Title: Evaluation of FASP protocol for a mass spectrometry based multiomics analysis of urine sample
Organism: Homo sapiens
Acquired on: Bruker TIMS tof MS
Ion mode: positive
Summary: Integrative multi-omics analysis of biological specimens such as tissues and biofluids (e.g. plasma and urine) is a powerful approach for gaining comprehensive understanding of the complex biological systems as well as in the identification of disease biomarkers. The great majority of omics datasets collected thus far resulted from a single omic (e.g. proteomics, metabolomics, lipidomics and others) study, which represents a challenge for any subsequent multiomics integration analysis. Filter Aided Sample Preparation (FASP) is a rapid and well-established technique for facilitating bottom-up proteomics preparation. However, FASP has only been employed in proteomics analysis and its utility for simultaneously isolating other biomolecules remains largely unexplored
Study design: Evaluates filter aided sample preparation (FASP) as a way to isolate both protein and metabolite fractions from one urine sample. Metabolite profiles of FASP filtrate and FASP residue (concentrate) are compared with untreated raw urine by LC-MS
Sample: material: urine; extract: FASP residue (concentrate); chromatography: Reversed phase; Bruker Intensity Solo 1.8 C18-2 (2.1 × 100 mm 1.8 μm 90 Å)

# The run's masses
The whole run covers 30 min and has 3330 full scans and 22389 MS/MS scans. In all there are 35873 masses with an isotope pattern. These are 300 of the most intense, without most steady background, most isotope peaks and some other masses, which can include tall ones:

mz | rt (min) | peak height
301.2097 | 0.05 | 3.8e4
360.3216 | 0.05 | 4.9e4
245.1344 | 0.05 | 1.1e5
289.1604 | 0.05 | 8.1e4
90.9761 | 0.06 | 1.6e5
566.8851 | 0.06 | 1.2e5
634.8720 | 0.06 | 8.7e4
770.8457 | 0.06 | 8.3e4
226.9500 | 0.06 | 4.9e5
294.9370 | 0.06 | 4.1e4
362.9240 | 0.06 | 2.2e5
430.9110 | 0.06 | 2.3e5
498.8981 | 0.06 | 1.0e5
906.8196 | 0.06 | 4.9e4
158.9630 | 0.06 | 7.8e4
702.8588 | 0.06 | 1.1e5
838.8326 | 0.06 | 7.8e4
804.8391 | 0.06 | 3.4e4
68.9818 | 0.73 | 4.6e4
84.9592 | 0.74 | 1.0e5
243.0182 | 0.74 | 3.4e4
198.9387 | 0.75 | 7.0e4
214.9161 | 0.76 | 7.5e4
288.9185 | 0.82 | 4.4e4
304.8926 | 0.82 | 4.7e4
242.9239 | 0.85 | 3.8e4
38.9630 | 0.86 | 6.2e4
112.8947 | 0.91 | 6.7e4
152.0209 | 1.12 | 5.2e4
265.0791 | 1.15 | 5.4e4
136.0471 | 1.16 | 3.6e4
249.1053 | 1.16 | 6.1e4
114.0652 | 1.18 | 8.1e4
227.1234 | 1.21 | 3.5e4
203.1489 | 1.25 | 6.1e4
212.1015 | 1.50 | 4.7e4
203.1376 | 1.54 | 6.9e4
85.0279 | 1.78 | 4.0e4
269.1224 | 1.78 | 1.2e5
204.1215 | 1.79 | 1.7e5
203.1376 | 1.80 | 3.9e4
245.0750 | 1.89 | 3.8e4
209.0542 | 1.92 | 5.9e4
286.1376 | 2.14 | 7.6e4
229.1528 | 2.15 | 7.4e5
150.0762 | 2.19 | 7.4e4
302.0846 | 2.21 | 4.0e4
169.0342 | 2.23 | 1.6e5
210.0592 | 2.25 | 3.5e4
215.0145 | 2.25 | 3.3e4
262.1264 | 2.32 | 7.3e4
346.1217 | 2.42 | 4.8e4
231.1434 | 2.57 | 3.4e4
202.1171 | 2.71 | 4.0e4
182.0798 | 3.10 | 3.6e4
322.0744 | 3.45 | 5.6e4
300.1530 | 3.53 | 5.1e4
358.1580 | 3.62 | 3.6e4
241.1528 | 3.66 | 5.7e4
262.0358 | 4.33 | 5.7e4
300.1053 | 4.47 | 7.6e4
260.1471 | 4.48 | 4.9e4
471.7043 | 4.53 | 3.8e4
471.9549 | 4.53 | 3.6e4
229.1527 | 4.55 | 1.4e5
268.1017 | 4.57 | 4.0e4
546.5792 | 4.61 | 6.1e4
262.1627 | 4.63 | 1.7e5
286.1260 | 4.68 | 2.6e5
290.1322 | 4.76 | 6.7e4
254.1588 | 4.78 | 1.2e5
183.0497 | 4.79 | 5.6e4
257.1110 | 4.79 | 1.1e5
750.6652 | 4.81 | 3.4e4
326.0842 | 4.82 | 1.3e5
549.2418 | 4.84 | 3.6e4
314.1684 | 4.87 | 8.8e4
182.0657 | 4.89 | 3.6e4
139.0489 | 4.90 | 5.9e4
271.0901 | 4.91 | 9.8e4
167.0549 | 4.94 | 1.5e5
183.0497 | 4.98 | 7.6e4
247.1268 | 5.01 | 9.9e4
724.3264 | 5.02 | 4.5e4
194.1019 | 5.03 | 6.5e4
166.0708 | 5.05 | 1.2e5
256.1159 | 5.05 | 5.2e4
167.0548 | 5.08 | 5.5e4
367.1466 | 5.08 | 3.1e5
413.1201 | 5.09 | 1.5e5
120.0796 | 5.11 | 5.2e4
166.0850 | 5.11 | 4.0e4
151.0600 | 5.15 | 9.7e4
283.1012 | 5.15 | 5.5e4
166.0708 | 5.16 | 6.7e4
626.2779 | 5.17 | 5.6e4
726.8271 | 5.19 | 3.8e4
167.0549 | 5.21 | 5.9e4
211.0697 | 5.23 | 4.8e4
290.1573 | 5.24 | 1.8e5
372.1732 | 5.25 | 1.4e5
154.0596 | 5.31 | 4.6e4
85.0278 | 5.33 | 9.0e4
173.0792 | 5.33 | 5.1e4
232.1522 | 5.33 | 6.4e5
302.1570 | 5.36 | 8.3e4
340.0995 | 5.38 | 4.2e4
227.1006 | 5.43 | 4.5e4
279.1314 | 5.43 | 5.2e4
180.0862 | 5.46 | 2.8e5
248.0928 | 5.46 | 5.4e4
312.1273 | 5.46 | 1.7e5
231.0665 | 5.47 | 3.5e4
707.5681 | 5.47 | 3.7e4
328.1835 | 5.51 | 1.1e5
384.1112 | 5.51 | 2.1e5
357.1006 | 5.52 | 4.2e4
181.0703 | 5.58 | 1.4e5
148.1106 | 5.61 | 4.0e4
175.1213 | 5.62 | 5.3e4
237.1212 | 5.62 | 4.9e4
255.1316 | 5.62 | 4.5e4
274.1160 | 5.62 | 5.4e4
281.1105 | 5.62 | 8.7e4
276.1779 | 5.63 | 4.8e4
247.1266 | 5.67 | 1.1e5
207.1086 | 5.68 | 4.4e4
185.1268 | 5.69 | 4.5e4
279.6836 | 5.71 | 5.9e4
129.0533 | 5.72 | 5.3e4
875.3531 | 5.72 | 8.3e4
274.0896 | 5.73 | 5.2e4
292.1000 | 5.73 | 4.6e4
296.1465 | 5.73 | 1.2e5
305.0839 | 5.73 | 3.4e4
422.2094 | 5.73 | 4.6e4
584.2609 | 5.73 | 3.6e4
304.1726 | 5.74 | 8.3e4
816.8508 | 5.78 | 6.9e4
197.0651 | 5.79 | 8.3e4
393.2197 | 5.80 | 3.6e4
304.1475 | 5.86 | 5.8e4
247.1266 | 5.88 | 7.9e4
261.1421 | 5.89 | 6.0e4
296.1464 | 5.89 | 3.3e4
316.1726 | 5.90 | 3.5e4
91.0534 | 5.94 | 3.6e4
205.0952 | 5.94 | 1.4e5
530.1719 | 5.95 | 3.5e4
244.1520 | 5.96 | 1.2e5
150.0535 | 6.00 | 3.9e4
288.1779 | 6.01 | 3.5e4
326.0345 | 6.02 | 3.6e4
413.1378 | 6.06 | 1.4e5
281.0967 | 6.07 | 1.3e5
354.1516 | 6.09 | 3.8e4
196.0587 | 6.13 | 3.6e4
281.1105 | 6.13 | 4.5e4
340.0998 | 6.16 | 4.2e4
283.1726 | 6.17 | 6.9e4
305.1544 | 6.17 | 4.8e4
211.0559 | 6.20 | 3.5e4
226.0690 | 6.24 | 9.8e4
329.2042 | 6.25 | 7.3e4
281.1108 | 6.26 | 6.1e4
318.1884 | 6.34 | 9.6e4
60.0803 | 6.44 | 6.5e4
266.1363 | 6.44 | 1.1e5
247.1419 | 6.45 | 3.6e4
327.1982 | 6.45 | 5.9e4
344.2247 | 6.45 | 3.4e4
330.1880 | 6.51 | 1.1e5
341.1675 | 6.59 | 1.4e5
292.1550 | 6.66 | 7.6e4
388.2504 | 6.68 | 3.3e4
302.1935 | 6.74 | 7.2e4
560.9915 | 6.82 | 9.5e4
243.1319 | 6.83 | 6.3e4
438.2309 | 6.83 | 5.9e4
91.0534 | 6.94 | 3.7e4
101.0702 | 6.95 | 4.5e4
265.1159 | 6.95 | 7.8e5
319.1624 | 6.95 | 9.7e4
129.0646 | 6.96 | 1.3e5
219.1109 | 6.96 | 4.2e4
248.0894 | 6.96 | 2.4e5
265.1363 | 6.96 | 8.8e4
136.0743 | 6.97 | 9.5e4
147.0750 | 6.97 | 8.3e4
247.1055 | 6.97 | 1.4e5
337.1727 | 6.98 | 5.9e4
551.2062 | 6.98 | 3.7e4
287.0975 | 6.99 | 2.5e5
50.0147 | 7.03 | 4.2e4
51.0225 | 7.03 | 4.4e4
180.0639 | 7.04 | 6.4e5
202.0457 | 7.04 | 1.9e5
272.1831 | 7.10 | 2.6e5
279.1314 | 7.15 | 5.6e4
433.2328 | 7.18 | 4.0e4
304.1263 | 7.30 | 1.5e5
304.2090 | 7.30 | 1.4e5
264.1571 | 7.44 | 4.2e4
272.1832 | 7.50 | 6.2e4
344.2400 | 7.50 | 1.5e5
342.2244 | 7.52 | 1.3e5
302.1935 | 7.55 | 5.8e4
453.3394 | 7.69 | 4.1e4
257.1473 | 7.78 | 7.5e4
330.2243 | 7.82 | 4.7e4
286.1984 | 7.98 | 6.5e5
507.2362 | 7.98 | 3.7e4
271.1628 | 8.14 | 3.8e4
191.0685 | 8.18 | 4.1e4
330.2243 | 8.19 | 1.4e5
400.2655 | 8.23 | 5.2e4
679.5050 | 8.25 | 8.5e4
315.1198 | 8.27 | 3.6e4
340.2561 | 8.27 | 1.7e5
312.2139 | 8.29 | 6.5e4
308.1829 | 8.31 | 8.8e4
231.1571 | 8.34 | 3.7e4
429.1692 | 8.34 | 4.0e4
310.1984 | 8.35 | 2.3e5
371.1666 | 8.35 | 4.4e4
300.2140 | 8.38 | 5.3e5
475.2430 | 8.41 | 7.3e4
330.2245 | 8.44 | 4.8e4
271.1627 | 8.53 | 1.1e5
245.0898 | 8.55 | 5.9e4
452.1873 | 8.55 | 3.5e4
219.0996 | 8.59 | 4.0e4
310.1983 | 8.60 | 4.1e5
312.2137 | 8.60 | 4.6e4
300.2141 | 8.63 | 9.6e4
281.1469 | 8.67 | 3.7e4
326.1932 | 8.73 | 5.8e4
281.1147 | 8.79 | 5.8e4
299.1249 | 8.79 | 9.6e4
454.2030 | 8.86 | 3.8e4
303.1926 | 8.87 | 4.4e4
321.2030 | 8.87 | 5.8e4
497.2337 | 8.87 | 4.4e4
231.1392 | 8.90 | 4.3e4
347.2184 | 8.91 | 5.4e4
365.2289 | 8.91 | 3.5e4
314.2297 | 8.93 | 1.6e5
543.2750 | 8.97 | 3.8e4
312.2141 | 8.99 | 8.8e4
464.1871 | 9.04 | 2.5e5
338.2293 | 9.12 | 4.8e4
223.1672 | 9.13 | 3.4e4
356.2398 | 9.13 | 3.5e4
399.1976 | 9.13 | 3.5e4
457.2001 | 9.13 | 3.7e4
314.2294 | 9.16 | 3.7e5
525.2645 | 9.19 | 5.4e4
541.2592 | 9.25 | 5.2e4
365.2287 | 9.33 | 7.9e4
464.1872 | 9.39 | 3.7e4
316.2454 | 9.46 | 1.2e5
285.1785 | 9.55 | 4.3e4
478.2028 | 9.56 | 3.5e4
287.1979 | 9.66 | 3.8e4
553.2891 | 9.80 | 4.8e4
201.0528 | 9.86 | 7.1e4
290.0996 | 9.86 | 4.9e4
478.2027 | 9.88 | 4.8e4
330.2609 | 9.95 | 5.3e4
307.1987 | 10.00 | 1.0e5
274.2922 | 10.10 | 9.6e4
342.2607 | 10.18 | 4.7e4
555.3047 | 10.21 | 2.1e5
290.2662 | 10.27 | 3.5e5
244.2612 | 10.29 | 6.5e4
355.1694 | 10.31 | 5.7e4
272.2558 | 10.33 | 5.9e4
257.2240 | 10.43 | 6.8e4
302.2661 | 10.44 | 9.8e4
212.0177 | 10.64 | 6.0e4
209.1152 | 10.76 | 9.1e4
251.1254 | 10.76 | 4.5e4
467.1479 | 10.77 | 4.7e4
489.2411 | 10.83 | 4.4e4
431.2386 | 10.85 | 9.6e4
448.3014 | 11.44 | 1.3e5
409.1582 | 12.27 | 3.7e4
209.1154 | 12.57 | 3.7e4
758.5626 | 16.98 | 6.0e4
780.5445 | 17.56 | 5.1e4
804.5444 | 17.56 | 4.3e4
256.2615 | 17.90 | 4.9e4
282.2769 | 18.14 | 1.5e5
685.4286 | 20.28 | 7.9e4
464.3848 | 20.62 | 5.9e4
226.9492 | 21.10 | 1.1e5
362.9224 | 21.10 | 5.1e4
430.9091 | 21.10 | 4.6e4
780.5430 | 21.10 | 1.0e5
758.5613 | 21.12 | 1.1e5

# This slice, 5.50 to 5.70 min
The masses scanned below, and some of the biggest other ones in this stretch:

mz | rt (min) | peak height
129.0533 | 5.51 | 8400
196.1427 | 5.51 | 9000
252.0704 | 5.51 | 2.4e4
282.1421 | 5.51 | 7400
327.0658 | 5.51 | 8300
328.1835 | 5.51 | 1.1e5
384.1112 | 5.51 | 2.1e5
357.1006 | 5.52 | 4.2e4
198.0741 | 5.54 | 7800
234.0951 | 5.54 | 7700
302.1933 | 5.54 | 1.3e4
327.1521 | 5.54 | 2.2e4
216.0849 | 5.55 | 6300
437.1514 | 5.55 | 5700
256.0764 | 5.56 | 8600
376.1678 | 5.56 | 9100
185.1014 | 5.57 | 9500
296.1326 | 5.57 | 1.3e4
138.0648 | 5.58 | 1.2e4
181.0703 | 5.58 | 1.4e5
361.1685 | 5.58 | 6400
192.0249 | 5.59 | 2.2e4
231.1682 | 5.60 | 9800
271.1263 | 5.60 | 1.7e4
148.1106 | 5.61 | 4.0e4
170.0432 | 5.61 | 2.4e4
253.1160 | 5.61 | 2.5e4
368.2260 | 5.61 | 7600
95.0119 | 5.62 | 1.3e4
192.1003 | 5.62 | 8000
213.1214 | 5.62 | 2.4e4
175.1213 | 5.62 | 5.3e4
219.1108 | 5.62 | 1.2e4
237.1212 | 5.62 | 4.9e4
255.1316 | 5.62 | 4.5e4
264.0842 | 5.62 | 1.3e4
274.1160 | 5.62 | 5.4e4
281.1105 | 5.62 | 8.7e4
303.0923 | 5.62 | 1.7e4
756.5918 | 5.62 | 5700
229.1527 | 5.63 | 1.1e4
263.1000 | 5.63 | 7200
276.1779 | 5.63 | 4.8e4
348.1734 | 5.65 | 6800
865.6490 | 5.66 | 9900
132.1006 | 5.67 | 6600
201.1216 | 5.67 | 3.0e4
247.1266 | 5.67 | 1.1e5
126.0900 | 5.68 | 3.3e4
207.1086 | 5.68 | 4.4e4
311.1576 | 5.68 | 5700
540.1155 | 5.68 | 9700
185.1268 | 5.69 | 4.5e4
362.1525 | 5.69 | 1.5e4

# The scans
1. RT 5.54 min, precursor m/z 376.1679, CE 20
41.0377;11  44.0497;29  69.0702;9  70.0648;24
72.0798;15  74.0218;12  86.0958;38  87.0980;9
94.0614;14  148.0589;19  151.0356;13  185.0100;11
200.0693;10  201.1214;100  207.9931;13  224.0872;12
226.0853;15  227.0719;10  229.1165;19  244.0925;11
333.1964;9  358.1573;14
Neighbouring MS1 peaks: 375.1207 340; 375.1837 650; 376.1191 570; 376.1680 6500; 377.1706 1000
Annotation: Tentative composition C15H26N3O8+.
Ranked candidates for C15H25N3O8 [M+H]+: Asp-Ile-Glu, CCC(C)C(NC(=O)C(N)CC(=O)O)C(=O)NC(CCC(=O)O)C(=O)O: 0.15 | Val-Glu-Glu, CC(C)C(N)C(=O)NC(CCC(=O)O)C(=O)NC(CCC(=O)O)C(=O)O: 0.08 | Asp-Leu-Glu, CC(C)CC(NC(=O)C(N)CC(=O)O)C(=O)NC(CCC(=O)O)C(=O)O: 0.03 | other: 0.74
Peak assignments: 41.0377 C3H5+ | 44.0497 C2H6N+ | 69.0702 C5H9+ | 70.0648 C4H8N+ | 72.0798 C4H10N+ | 86.0958 C5H12N+ | 148.0589 C5H10NO4+ | 151.0356 C6H5N3O2+• | 200.0693 C12H10NO2+ | 201.1214 C9H17N2O3+ (loss of C6H9NO5) | 226.0853 C14H12NO2+ | 229.1165 C10H17N2O4+ (loss of C5H9NO4) | 244.0925 C11H16O6+• | 358.1573 C15H24N3O7+ (loss of H2O)

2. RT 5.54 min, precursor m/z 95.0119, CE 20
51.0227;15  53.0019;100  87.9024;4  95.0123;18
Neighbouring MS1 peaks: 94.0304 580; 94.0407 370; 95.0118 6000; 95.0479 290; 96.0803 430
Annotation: The ion is C5H3O2+.
Ranked candidates: Monomethyl fumarate, COC(=O)C=CC(=O)O as [M+H-2H2O]+: 0.26 | 2-oxabicyclo[3.1.0]hexa-1(5),3-dien-6-one, O=c1c2ccoc12 as [M+H]+: 0.05 | other: 0.69
Peak assignments: 51.0227 C4H3+ (loss of CO2) | 53.0019 C3HO+ (loss of C2H2O) | 95.0123 C5H3O2+ precursor

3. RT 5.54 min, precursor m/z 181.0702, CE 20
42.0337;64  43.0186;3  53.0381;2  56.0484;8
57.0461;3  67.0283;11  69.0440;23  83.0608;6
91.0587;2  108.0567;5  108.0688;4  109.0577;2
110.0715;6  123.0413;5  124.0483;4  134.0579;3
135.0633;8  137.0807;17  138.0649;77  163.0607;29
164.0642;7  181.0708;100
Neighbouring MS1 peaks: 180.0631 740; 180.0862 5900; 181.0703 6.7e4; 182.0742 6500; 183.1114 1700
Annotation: Tentative: Theobromine (C7H8N4O2, [M+H]+), Cn1cnc2c1c(=O)[nH]c(=O)n2C, or a close isomer. (Imidazopyrimidines).
Peak assignments: 42.0337 C2H4N+ (loss of C5H5N3O2) | 56.0484 C3H6N+ (loss of C4H3N3O2) | 67.0283 C3H3N2+ (loss of C4H6N2O2) | 69.0440 C3H5N2+ (loss of C4H4N2O2) | 83.0608 C4H7N2+ (loss of C3H2N2O2) | 137.0807 C6H9N4+ (loss of CO2) | 138.0649 C6H8N3O+ (loss of HNCO) | 163.0607 C7H7N4O+ (loss of H2O) | 181.0708 C7H9N4O2+ precursor

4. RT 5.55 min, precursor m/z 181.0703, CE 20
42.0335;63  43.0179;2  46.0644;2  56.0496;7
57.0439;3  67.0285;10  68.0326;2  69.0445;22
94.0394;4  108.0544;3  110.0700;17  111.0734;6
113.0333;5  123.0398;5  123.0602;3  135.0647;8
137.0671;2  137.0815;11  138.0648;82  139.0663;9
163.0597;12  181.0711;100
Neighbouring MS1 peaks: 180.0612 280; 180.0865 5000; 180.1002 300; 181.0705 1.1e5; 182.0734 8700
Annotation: Formula C7H8N4O2, ion [M+H]+. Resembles Theobromine (Cn1cnc2c1c(=O)[nH]c(=O)n2C) but not peak for peak; possibly an isomer. (Organoheterocyclic compounds / Imidazopyrimidines).
Peak assignments: 42.0335 C2H4N+ (loss of C5H5N3O2) | 56.0496 C3H6N+ (loss of C4H3N3O2) | 67.0285 C3H3N2+ (loss of C4H6N2O2) | 69.0445 C3H5N2+ (loss of C4H4N2O2) | 94.0394 C4H4N3+ (loss of C3H5NO2) | 108.0544 C5H6N3+ (loss of C2H3NO2) | 110.0700 C5H8N3+ (loss of C2HNO2) | 113.0333 C4H5N2O2+ (loss of C3H4N2) | 135.0647 C6H7N4+ (loss of CH2O2) | 137.0815 C6H9N4+ (loss of CO2) | 138.0648 C6H8N3O+ (loss of HNCO) | 163.0597 C7H7N4O+ (loss of H2O) | 181.0711 C7H9N4O2+ precursor

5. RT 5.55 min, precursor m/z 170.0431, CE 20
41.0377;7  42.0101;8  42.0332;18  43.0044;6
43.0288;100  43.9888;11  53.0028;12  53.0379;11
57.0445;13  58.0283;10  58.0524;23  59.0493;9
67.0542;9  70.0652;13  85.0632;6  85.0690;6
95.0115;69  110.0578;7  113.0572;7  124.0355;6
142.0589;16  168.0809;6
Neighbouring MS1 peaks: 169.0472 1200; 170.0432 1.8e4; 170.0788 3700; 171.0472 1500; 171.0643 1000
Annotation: Tentative composition C7H8NO4+.

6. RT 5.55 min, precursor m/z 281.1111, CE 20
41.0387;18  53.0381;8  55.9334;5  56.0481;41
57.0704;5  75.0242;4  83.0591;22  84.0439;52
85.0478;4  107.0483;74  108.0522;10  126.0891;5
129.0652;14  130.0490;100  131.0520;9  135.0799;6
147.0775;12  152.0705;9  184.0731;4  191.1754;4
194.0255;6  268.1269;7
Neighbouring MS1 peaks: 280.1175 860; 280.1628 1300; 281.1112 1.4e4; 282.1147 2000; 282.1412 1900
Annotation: Likely formula C13H16N2O5 ([M+H]+, ion C13H17N2O5+). Likely class: Carboxylic acids and derivatives.
Ranked candidates for C13H16N2O5 [M+H]+: NC(=O)CCC(NC(=O)Cc1ccc(O)cc1)C(=O)O (in silico): 0.21 | 3-hydroxyphenylacetoylglutamine, NC(=O)CCC(NC(=O)Cc1cccc(O)c1)C(=O)O: 0.08 | other: 0.71
Peak assignments: 41.0387 C3H5+ | 53.0381 C4H5+ | 56.0481 C3H6N+ | 57.0704 C4H9+ | 83.0591 C4H7N2+ (loss of C9H10O5) | 84.0439 C4H6NO+ (loss of C9H11NO4) | 107.0483 C7H7O+ (loss of C6H10N2O4) | 129.0652 C5H9N2O2+ (loss of C8H8O3) | 130.0490 C5H8NO3+ (loss of C8H9NO2) | 135.0799 C9H11O+ (loss of C4H6N2O4)

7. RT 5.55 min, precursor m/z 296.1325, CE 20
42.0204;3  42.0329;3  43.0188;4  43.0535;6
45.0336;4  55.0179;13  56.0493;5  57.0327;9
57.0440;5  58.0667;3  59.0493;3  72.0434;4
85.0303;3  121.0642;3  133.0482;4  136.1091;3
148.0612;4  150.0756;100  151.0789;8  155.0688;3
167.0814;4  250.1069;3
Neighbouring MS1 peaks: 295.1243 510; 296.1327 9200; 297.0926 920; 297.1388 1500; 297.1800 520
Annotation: Likely formula C12H17N5O4 ([M+H]+, ion C12H18N5O4+).
Peak assignments: 43.0535 C3H7+ | 45.0336 C2H5O+ | 55.0179 C3H3O+ | 56.0493 C3H6N+ | 57.0327 C3H5O+ | 57.0440 C2H5N2+ | 72.0434 C3H6NO+

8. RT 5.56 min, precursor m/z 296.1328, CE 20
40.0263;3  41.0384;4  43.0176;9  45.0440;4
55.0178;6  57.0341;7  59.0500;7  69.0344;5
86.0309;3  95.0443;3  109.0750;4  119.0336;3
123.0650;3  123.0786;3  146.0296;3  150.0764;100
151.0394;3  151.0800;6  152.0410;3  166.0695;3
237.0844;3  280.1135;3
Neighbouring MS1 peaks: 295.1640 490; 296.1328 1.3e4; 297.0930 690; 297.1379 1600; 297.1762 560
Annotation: Likely formula C12H17N5O4 ([M+H]+, ion C12H18N5O4+).
Peak assignments: 43.0176 C2H3O+ | 55.0178 C3H3O+ | 150.0764 C6H8N5+ (loss of C6H10O4)

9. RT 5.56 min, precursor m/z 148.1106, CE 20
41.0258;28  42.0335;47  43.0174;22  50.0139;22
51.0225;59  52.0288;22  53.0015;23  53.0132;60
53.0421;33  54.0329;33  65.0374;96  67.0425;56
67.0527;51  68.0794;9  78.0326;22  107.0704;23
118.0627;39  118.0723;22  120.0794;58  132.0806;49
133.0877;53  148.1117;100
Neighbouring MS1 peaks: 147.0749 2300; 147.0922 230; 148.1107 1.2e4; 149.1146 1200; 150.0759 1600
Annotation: The ion is C10H14N+.
Ranked candidates for C10H13N [M+H]+: Actinidine, Cc1cncc2c1CCC2C: 0.15 | N-methyl-1,2,3,4-tetrahydroquinoline, CN1CCCc2ccccc21: 0.15 | 4-methyl-5,6,7,8-tetrahydroquinoline, Cc1ccnc2c1CCCC2: 0.04 | other: 0.66
Peak assignments: 42.0335 C2H4N+ (loss of C8H10) | 50.0139 C4H2+• | 51.0225 C4H3+ (loss of C6H11N) | 54.0329 C3H4N+ (loss of C7H10) | 65.0374 C5H5+ (loss of C5H9N) | 78.0326 C5H4N+ (loss of C5H10) | 120.0794 C8H10N+ (loss of C2H4) | 132.0806 C9H10N+ (loss of CH4) | 148.1117 C10H14N+ precursor

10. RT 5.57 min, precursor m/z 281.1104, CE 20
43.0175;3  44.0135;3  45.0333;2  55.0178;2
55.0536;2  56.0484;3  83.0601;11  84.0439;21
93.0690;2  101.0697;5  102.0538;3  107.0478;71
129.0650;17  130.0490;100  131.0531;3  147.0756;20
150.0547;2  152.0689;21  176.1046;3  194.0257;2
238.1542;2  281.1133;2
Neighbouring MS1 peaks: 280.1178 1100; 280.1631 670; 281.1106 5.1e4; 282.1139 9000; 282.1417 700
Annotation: Likely formula C13H16N2O5 ([M+H]+, ion C13H17N2O5+). Likely class: Carboxylic acids and derivatives.
Ranked candidates for C13H16N2O5 [M+H]+: NC(=O)CCC(NC(=O)Cc1ccc(O)cc1)C(=O)O (in silico): 0.21 | 3-hydroxyphenylacetoylglutamine, NC(=O)CCC(NC(=O)Cc1cccc(O)c1)C(=O)O: 0.08 | other: 0.71
Peak assignments: 83.0601 C4H7N2+ (loss of C9H10O5) | 84.0439 C4H6NO+ (loss of C9H11NO4) | 101.0697 C4H9N2O+ (loss of C9H8O4) | 107.0478 C7H7O+ (loss of C6H10N2O4) | 129.0650 C5H9N2O2+ (loss of C8H8O3) | 130.0490 C5H8NO3+ (loss of C8H9NO2) | 147.0756 C5H11N2O3+ (loss of C8H6O2) | 152.0689 C8H10NO2+ (loss of C5H7NO3) | 281.1133 C13H17N2O5+ precursor

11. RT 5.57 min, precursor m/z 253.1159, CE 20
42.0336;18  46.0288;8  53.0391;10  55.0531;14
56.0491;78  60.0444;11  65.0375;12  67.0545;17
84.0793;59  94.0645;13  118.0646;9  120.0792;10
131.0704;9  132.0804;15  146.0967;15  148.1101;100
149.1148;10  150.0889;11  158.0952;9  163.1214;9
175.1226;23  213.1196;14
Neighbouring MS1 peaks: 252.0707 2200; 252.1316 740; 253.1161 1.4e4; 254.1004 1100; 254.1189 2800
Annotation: Likely formula C12H16N2O4 ([M+H]+, ion C12H17N2O4+).
Peak assignments: 42.0336 C2H4N+ | 46.0288 CH4NO+ | 53.0391 C4H5+ | 55.0531 C4H7+ (loss of C8H10N2O4) | 56.0491 C3H6N+ (loss of C9H11NO4) | 60.0444 C2H6NO+ (loss of C10H11NO3) | 65.0375 C5H5+ (loss of C7H12N2O4) | 67.0545 C5H7+ (loss of C7H10N2O4) | 84.0793 C5H10N+ (loss of C7H7NO4) | 94.0645 C6H8N+ (loss of C6H9NO4) | 118.0646 C8H8N+ (loss of C4H9NO4) | 120.0792 C8H10N+ (loss of C4H7NO4) | 132.0804 C9H10N+ (loss of C3H7NO4) | 148.1101 C10H14N+ (loss of C2H3NO4) | 158.0952 C11H12N+ (loss of CH5NO4) | 163.1214 C10H15N2+ (loss of C2H2O4) | 175.1226 C11H15N2+ (loss of CH2O4)

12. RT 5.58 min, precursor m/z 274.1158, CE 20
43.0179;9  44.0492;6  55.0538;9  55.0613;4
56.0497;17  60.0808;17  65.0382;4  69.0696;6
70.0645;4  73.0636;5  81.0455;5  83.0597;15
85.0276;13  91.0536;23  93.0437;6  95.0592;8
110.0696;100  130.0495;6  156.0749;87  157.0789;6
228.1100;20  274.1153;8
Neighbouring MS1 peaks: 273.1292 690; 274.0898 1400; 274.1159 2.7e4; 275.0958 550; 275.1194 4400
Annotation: [M+H]+ of C14H15N3O3; best candidate, uncertain: O=C(Cc1ccccc1)NC(Cc1cnc[nH]1)C(=O)O. Likely class: Carboxylic acids and derivatives.
Ranked candidates for C14H15N3O3 [M+H]+: O=C(Cc1ccccc1)NC(Cc1cnc[nH]1)C(=O)O: 0.50 | other: 0.50
Peak assignments: 43.0179 C2H3O+ | 44.0492 C2H6N+ | 55.0538 C4H7+ | 56.0497 C3H6N+ | 60.0808 C3H10N+ | 69.0696 C5H9+ | 70.0645 C4H8N+ | 73.0636 C4H9O+ | 83.0597 C4H7N2+ (loss of C10H9NO3) | 85.0276 C4H5O2+ (loss of C10H11N3O) | 91.0536 C7H7+ (loss of C7H9N3O3) | 93.0437 C5H5N2+ (loss of C9H11NO3) | 95.0592 C5H7N2+ (loss of C9H9NO3) | 110.0696 C5H8N3+ (loss of C9H8O3) | 130.0495 C5H8NO3+ (loss of C9H8N2) | 156.0749 C6H10N3O2+ (loss of C8H6O) | 274.1153 C14H16N3O3+ precursor

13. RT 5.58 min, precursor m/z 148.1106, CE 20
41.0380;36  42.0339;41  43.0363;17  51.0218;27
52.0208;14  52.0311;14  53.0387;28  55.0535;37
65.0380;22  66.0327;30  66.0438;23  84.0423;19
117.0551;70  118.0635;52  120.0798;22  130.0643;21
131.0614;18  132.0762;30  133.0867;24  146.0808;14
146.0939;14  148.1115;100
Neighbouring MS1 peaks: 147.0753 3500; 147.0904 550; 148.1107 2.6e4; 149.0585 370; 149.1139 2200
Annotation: Elutes with scan 11, which has this ion among its fragments, so it may be a piece broken off in the ion source. Without that clue: Tentative composition C10H14N+.
Ranked candidates for C10H13N [M+H]+: Actinidine, Cc1cncc2c1CCC2C: 0.16 | N-methyl-1,2,3,4-tetrahydroquinoline, CN1CCCc2ccccc21: 0.16 | 2-ethyl-6-[(E)-prop-1-enyl]pyridine, CC=Cc1cccc(CC)n1: 0.06 | other: 0.62
Peak assignments: 41.0380 C3H5+ (loss of C7H9N) | 42.0339 C2H4N+ (loss of C8H10) | 51.0218 C4H3+ (loss of C6H11N) | 53.0387 C4H5+ (loss of C6H9N) | 55.0535 C4H7+ (loss of C6H7N) | 65.0380 C5H5+ (loss of C5H9N) | 66.0327 C4H4N+ (loss of C6H10) | 118.0635 C8H8N+ (loss of C2H6) | 120.0798 C8H10N+ (loss of C2H4) | 148.1115 C10H14N+ precursor

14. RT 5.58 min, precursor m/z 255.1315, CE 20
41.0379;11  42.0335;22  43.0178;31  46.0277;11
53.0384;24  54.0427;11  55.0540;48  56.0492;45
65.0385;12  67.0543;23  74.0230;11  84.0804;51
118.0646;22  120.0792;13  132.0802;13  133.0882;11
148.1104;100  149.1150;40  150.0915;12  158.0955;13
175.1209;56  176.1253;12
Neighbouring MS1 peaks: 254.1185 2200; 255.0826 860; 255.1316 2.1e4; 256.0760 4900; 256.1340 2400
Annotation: The ion is C12H19N2O4+. This ion alone may not settle the call.
Peak assignments: 41.0379 C3H5+ | 42.0335 C2H4N+ | 43.0178 C2H3O+ | 46.0277 CH4NO+ | 53.0384 C4H5+ | 55.0540 C4H7+ | 56.0492 C3H6N+ (loss of C9H13NO4) | 65.0385 C5H5+ (loss of C7H14N2O4) | 67.0543 C5H7+ (loss of C7H12N2O4) | 74.0230 C2H4NO2+ (loss of C10H15NO2) | 84.0804 C5H10N+ (loss of C7H9NO4) | 118.0646 C8H8N+ (loss of C4H11NO4) | 120.0792 C8H10N+ (loss of C4H9NO4) | 132.0802 C9H10N+ (loss of C3H9NO4) | 133.0882 C9H11N+• | 148.1104 C10H14N+ (loss of C2H5NO4) | 158.0955 C11H12N+ | 175.1209 C11H15N2+ (loss of CH4O4)

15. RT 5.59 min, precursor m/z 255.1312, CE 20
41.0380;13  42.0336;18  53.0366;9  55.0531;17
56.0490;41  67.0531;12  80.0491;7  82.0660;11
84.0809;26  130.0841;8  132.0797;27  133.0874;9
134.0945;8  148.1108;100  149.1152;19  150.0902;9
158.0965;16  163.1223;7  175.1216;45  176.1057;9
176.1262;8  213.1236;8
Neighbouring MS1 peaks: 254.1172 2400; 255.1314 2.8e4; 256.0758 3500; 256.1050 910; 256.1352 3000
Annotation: The ion is C12H19N2O4+. This ion alone may not settle the call.
Peak assignments: 41.0380 C3H5+ | 42.0336 C2H4N+ | 55.0531 C4H7+ | 56.0490 C3H6N+ (loss of C9H13NO4) | 67.0531 C5H7+ (loss of C7H12N2O4) | 80.0491 C5H6N+ (loss of C7H13NO4) | 84.0809 C5H10N+ (loss of C7H9NO4) | 132.0797 C9H10N+ (loss of C3H9NO4) | 134.0945 C9H12N+ (loss of C3H7NO4) | 148.1108 C10H14N+ (loss of C2H5NO4) | 150.0902 C9H12NO+ (loss of C3H7NO3) | 163.1223 C10H15N2+ (loss of C2H4O4) | 175.1216 C11H15N2+ (loss of CH4O4) | 176.1057 C11H14NO+ (loss of CH5NO3)

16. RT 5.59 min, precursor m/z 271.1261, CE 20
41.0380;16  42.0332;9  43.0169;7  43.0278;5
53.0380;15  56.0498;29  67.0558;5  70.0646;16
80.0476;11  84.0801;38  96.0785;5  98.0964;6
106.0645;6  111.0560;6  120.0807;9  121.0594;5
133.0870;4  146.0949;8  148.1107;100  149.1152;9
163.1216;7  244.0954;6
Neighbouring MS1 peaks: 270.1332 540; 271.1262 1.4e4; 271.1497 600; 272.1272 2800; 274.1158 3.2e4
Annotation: Tentative composition C12H19N2O5+. This ion alone may not settle the call.
Peak assignments: 41.0380 C3H5+ | 42.0332 C2H4N+ | 43.0169 C2H3O+ | 53.0380 C4H5+ | 56.0498 C3H6N+ | 70.0646 C4H8N+ | 84.0801 C5H10N+ (loss of C7H9NO5) | 98.0964 C6H12N+ (loss of C6H7NO5) | 106.0645 C7H8N+ (loss of C5H11NO5) | 120.0807 C8H10N+ (loss of C4H9NO5) | 121.0594 C3H9N2O3+ (loss of C9H10O2) | 146.0949 C10H12N+ (loss of C2H7NO5) | 148.1107 C10H14N+ (loss of C2H5NO5) | 163.1216 C10H15N2+ (loss of C2H4O5)

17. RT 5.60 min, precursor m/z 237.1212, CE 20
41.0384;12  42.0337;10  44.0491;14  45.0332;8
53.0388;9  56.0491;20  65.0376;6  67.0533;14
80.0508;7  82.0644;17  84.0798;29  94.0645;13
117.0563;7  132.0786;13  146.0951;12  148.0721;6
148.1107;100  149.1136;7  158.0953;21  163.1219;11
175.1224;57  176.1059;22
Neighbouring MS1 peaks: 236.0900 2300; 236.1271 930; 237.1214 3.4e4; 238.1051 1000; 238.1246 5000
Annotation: The ion is C12H17N2O3+.
Ranked candidates for C12H18N2O4 [M+H-H2O]+: pyrraline, NC(CCCCn1c(C=O)ccc1CO)C(=O)O: 0.25 | other: 0.75
Peak assignments: 41.0384 C3H5+ (loss of C9H12N2O3) | 42.0337 C2H4N+ (loss of C10H13NO3) | 44.0491 C2H6N+ (loss of C10H11NO3) | 45.0332 C2H5O+ (loss of C10H12N2O2) | 53.0388 C4H5+ (loss of C8H12N2O3) | 56.0491 C3H6N+ (loss of C9H11NO3) | 65.0376 C5H5+ (loss of C7H12N2O3) | 67.0533 C5H7+ (loss of C7H10N2O3) | 82.0644 C5H8N+ (loss of C7H9NO3) | 84.0798 C5H10N+ (loss of C7H7NO3) | 94.0645 C6H8N+ (loss of C6H9NO3) | 146.0951 C10H12N+ (loss of C2H5NO3) | 148.1107 C10H14N+ (loss of C2H3NO3) | 158.0953 C11H12N+ (loss of CH5NO3) | 163.1219 C10H15N2+ (loss of C2H2O3) | 175.1224 C11H15N2+ (loss of CH2O3) | 176.1059 C11H14NO+ (loss of CH3NO2)

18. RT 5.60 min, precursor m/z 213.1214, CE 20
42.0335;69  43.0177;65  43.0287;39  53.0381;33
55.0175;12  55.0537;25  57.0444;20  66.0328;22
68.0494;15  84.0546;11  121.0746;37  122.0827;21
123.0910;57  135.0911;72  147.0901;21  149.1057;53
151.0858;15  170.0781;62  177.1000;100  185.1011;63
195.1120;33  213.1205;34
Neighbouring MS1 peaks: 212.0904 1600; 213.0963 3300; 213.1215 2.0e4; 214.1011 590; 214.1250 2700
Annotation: Likely formula C10H16N2O3 ([M+H]+, ion C10H17N2O3+).
Peak assignments: 42.0335 C2H4N+ (loss of C8H13NO3) | 43.0177 C2H3O+ (loss of C8H14N2O2) | 53.0381 C4H5+ (loss of C6H12N2O3) | 55.0175 C3H3O+ (loss of C7H14N2O2) | 55.0537 C4H7+ (loss of C6H10N2O3) | 57.0444 C2H5N2+ (loss of C8H12O3) | 66.0328 C4H4N+ (loss of C6H13NO3) | 68.0494 C4H6N+ (loss of C6H11NO3) | 121.0746 C7H9N2+ (loss of C3H8O3) | 122.0827 C7H10N2+• | 123.0910 C7H11N2+ (loss of C3H6O3) | 135.0911 C8H11N2+ (loss of C2H6O3) | 147.0901 C9H11N2+ | 149.1057 C9H13N2+ (loss of CH2O2 + H2O) | 151.0858 C8H11N2O+ (loss of C2H6O2) | 177.1000 C10H13N2O+ (loss of 2 H2O) | 195.1120 C10H15N2O2+ (loss of H2O) | 213.1205 C10H17N2O3+ precursor

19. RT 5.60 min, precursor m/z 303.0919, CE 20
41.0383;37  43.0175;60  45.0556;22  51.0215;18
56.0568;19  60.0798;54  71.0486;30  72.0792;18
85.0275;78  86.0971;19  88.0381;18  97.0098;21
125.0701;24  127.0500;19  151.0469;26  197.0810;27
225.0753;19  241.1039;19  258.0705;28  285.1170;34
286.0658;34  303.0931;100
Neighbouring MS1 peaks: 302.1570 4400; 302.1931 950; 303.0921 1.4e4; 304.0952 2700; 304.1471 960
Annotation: Elutes with scan 6, and the two masses fit one molecule, C13H16N2O5, as [M+H]+ there and [M+Na]+ here. So this ion is probably C13H16N2NaO5+.
Peak assignments: 41.0383 C3H5+ | 43.0175 C2H3O+ | 60.0798 C3H10N+ | 71.0486 C4H7O+ | 85.0275 C4H5O2+ | 88.0381 C3H6NO2+ | 125.0701 C6H9N2O+ (loss of C7H7NaO4) | 151.0469 C5H8N2NaO2+ (loss of C8H8O3) | 225.0753 C12H12NNaO2+• | 286.0658 C13H13NNaO5+ (loss of NH3) | 303.0931 C13H16N2NaO5+ precursor

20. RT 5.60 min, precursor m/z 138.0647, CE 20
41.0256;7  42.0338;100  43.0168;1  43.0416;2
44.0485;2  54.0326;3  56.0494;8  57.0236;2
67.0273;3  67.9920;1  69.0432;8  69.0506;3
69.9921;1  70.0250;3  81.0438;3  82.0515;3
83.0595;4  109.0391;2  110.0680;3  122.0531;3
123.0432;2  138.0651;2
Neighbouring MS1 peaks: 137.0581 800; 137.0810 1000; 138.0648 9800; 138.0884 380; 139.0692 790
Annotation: Appears at about the same time as scan 3, whose fragments include this mass, so it may be a piece formed before the scan. Going by this scan only: Likely formula C6H7N3O ([M+H]+, ion C6H8N3O+).
Peak assignments: 42.0338 C2H4N+ (loss of C4H4N2O) | 56.0494 C3H6N+ (loss of C3H2N2O) | 138.0651 C6H8N3O+ precursor

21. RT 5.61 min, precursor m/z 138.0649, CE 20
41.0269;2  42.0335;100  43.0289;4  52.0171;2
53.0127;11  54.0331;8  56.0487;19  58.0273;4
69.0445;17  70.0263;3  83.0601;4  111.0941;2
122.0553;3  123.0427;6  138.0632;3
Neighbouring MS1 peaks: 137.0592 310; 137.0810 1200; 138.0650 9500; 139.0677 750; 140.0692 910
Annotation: Elutes with scan 3, whose fragments include this mass, so it may be a piece broken off in the ion source. From this scan alone: The ion is C6H8N3O+.
Peak assignments: 42.0335 C2H4N+ (loss of C4H4N2O) | 53.0127 C2HN2+ (loss of C4H7NO) | 54.0331 C3H4N+ (loss of C3H4N2O) | 56.0487 C3H6N+ (loss of C3H2N2O) | 69.0445 C3H5N2+ (loss of C3H3NO) | 83.0601 C4H7N2+ (loss of C2HNO)

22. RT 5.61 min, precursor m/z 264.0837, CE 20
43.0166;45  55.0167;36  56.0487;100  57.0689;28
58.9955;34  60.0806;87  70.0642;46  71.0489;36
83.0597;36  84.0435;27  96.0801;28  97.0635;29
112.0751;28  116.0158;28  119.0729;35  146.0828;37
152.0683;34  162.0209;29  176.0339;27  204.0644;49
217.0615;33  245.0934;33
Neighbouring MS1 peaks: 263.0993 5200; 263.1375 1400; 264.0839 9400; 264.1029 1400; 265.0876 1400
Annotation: Tentative composition C13H14NO5+. This ion alone may not settle the call.

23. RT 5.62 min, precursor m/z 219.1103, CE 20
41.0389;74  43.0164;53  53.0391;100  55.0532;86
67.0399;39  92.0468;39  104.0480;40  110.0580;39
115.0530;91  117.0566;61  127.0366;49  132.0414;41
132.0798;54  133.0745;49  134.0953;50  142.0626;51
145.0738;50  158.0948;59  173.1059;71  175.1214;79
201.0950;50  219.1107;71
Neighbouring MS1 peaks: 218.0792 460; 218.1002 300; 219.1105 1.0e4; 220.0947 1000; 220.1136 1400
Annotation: The ion is C12H15N2O2+. This scan alone may not settle the call.
Peak assignments: 41.0389 C3H5+ (loss of C9H10N2O2) | 53.0391 C4H5+ (loss of C8H10N2O2) | 55.0532 C4H7+ (loss of C8H8N2O2) | 104.0480 C7H6N+ (loss of C5H9NO2) | 115.0530 C9H7+ (loss of C3H8N2O2) | 117.0566 C8H7N+• | 132.0798 C9H10N+ (loss of C3H5NO2) | 133.0745 C8H9N2+ (loss of C4H6O2) | 134.0953 C9H12N+ (loss of C3H3NO2) | 158.0948 C11H12N+ (loss of CH3NO2) | 173.1059 C11H13N2+ (loss of CH2O2) | 175.1214 C11H15N2+ (loss of CO2) | 219.1107 C12H15N2O2+ precursor

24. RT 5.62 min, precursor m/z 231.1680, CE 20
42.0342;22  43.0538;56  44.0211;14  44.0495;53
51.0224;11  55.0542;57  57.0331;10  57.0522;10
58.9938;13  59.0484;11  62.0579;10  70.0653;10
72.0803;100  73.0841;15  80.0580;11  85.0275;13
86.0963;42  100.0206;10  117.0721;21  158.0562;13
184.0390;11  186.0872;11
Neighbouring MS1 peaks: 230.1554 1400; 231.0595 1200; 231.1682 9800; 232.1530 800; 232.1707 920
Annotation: The ion is C11H23N2O3+. Likely class: Carboxylic acids and derivatives.
Ranked candidates for C11H22N2O3 [M+H]+: Valylleucine, CC(C)CC(NC(=O)C(N)C(C)C)C(=O)O: 0.15 | other: 0.85
Peak assignments: 42.0342 C2H4N+ (loss of C9H19NO3) | 43.0538 C3H7+ (loss of C8H16N2O3) | 44.0495 C2H6N+ (loss of C9H17NO3) | 51.0224 C4H3+ | 55.0542 C4H7+ (loss of C7H16N2O3) | 57.0331 C3H5O+ (loss of C8H18N2O2) | 59.0484 C3H7O+ (loss of C8H16N2O2) | 70.0653 C4H8N+ (loss of C7H15NO3) | 72.0803 C4H10N+ (loss of C7H13NO3) | 85.0275 C4H5O2+ (loss of C7H18N2O) | 86.0963 C5H12N+ (loss of C6H11NO3)

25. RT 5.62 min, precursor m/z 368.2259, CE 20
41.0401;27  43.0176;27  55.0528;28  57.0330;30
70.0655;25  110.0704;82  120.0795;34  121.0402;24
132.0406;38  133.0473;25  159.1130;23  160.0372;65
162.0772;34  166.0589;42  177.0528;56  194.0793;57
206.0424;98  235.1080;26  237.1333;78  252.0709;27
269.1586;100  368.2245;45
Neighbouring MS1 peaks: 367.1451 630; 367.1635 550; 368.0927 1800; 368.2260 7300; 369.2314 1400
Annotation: Tentative composition C17H30N5O4+. This spectrum alone may not be enough to confirm it.
Peak assignments: 43.0176 C2H3O+ | 57.0330 C3H5O+ | 70.0655 C4H8N+ | 110.0704 C5H8N3+ | 120.0795 C8H10N+ | 166.0589 C7H8N3O2+ | 177.0528 C10H9O3+ (loss of C7H21N5O) | 194.0793 C10H12NO3+ (loss of C7H18N4O) | 235.1080 C15H13N3+• | 237.1333 C11H17N4O2+ (loss of C6H13NO2) | 269.1586 C12H21N4O3+ (loss of C5H9NO) | 368.2245 C17H30N5O4+ precursor

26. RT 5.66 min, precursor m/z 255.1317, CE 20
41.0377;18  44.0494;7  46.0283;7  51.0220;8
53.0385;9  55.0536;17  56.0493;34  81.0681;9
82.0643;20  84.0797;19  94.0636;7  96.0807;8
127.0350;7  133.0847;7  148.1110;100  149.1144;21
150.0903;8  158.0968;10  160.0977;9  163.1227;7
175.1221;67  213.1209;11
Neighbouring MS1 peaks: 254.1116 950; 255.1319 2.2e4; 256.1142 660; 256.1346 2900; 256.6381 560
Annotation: The ion is C12H19N2O4+. This ion alone may not settle the call.
Peak assignments: 41.0377 C3H5+ | 44.0494 C2H6N+ | 46.0283 CH4NO+ | 51.0220 C4H3+ | 53.0385 C4H5+ | 55.0536 C4H7+ | 56.0493 C3H6N+ (loss of C9H13NO4) | 82.0643 C5H8N+ (loss of C7H11NO4) | 84.0797 C5H10N+ (loss of C7H9NO4) | 94.0636 C6H8N+ (loss of C6H11NO4) | 96.0807 C6H10N+ (loss of C6H9NO4) | 133.0847 C6H13O3+ (loss of C6H6N2O) | 148.1110 C10H14N+ (loss of C2H5NO4) | 150.0903 C9H12NO+ (loss of C3H7NO3) | 163.1227 C10H15N2+ (loss of C2H4O4) | 175.1221 C11H15N2+ (loss of CH4O4) | 213.1209 C10H17N2O3+ (loss of C2H2O)

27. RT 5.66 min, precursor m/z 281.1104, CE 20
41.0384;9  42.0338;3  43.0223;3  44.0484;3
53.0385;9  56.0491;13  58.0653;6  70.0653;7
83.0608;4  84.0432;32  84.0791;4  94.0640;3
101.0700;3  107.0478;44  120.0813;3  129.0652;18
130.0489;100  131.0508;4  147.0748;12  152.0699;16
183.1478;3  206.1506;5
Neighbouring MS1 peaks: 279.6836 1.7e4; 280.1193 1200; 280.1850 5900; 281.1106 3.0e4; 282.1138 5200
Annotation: Likely formula C13H16N2O5 ([M+H]+, ion C13H17N2O5+). Likely class: Carboxylic acids and derivatives.
Ranked candidates for C13H16N2O5 [M+H]+: NC(=O)CCC(NC(=O)Cc1ccc(O)cc1)C(=O)O (in silico): 0.21 | 3-hydroxyphenylacetoylglutamine, NC(=O)CCC(NC(=O)Cc1cccc(O)c1)C(=O)O: 0.08 | other: 0.71
Peak assignments: 41.0384 C3H5+ | 53.0385 C4H5+ | 56.0491 C3H6N+ | 58.0653 C3H8N+ | 70.0653 C4H8N+ | 84.0432 C4H6NO+ (loss of C9H11NO4) | 107.0478 C7H7O+ (loss of C6H10N2O4) | 129.0652 C5H9N2O2+ (loss of C8H8O3) | 130.0489 C5H8NO3+ (loss of C8H9NO2) | 147.0748 C5H11N2O3+ (loss of C8H6O2) | 152.0699 C8H10NO2+ (loss of C5H7NO3)

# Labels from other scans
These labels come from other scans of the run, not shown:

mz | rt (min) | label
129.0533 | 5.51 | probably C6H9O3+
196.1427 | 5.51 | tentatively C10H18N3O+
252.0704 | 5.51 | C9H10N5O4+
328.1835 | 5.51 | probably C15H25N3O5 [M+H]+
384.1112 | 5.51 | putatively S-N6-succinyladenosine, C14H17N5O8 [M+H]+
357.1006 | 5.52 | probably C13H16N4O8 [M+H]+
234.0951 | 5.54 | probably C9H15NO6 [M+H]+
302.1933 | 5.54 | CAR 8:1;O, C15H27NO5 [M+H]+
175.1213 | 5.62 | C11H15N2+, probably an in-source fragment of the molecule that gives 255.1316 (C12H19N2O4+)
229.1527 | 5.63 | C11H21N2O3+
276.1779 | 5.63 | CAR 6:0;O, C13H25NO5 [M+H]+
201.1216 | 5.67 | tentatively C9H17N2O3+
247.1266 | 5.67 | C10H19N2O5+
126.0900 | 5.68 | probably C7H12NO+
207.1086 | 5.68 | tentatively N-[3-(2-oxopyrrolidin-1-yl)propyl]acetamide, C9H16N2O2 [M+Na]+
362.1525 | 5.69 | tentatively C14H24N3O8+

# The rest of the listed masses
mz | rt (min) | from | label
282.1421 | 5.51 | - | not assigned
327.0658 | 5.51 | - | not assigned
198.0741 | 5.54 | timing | probably [M+H-2H2O]+ of the molecule that gives 234.0951 (C9H15NO6)
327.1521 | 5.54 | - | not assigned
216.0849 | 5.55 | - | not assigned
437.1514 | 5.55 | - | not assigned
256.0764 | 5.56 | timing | probably [M+Na]+ of the molecule that gives 234.0951 (C9H15NO6)
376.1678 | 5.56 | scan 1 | tentatively C15H26N3O8+
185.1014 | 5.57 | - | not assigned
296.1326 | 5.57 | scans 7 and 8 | probably C12H17N5O4 [M+H]+
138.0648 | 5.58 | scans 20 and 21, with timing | C6H8N3O+, probably an in-source fragment of the molecule that gives 181.0703 (tentatively Theobromine or an isomer)
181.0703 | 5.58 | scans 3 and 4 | tentatively Theobromine or an isomer, C7H8N4O2 [M+H]+
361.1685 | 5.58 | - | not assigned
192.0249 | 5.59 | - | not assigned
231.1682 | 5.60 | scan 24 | C11H23N2O3+
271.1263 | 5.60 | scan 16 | tentatively C12H19N2O5+
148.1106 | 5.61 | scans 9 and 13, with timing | C10H14N+, probably an in-source fragment of the molecule that gives 255.1316 (C12H19N2O4+)
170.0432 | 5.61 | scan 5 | tentatively C7H8NO4+
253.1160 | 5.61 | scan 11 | probably C12H16N2O4 [M+H]+
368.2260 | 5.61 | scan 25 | tentatively C17H30N5O4+
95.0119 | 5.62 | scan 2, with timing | C5H3O2+, probably an in-source fragment of the molecule that gives 170.0432 (tentatively C7H8NO4+)
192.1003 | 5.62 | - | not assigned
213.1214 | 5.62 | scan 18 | probably C10H16N2O3 [M+H]+
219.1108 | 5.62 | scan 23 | probably C12H15N2O2+
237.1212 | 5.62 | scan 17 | C12H17N2O3+
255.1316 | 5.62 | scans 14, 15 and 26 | probably C12H19N2O4+
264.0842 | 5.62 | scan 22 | tentatively C13H14NO5+
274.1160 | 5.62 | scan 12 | tentatively O=C(Cc1ccccc1)NC(Cc1cnc[nH]1)C(=O)O, C14H15N3O3 [M+H]+
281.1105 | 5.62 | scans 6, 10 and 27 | probably C13H16N2O5 [M+H]+
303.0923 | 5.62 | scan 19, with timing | probably [M+Na]+ of the molecule that gives 281.1105 (C13H16N2O5)
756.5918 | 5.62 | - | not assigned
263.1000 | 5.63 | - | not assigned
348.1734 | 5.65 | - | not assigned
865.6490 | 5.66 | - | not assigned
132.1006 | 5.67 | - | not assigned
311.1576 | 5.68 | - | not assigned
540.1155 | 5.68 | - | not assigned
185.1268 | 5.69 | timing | probably [M+H]+ of the molecule that gives 207.1086 (tentatively N-[3-(2-oxopyrrolidin-1-yl)propyl]acetamide)

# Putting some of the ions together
- At 5.54 min, 3 masses probably come from one molecule, C9H15NO6: 234.0951 [M+H]+, 256.0764 [M+Na]+ and 198.0741 [M+H-2H2O]+.
- At 5.58 min, 2 masses probably come from one molecule, tentatively Theobromine or an isomer (C7H8N4O2): 181.0703 [M+H]+ and 138.0648 fragment.
- At 5.62 min, 2 masses probably come from one molecule, C13H16N2O5: 281.1105 [M+H]+ and 303.0923 [M+Na]+.
- At 5.68 min, 2 masses probably come from one molecule, tentatively N-[3-(2-oxopyrrolidin-1-yl)propyl]acetamide (C9H16N2O2): 207.1086 [M+Na]+ and 185.1268 [M+H]+.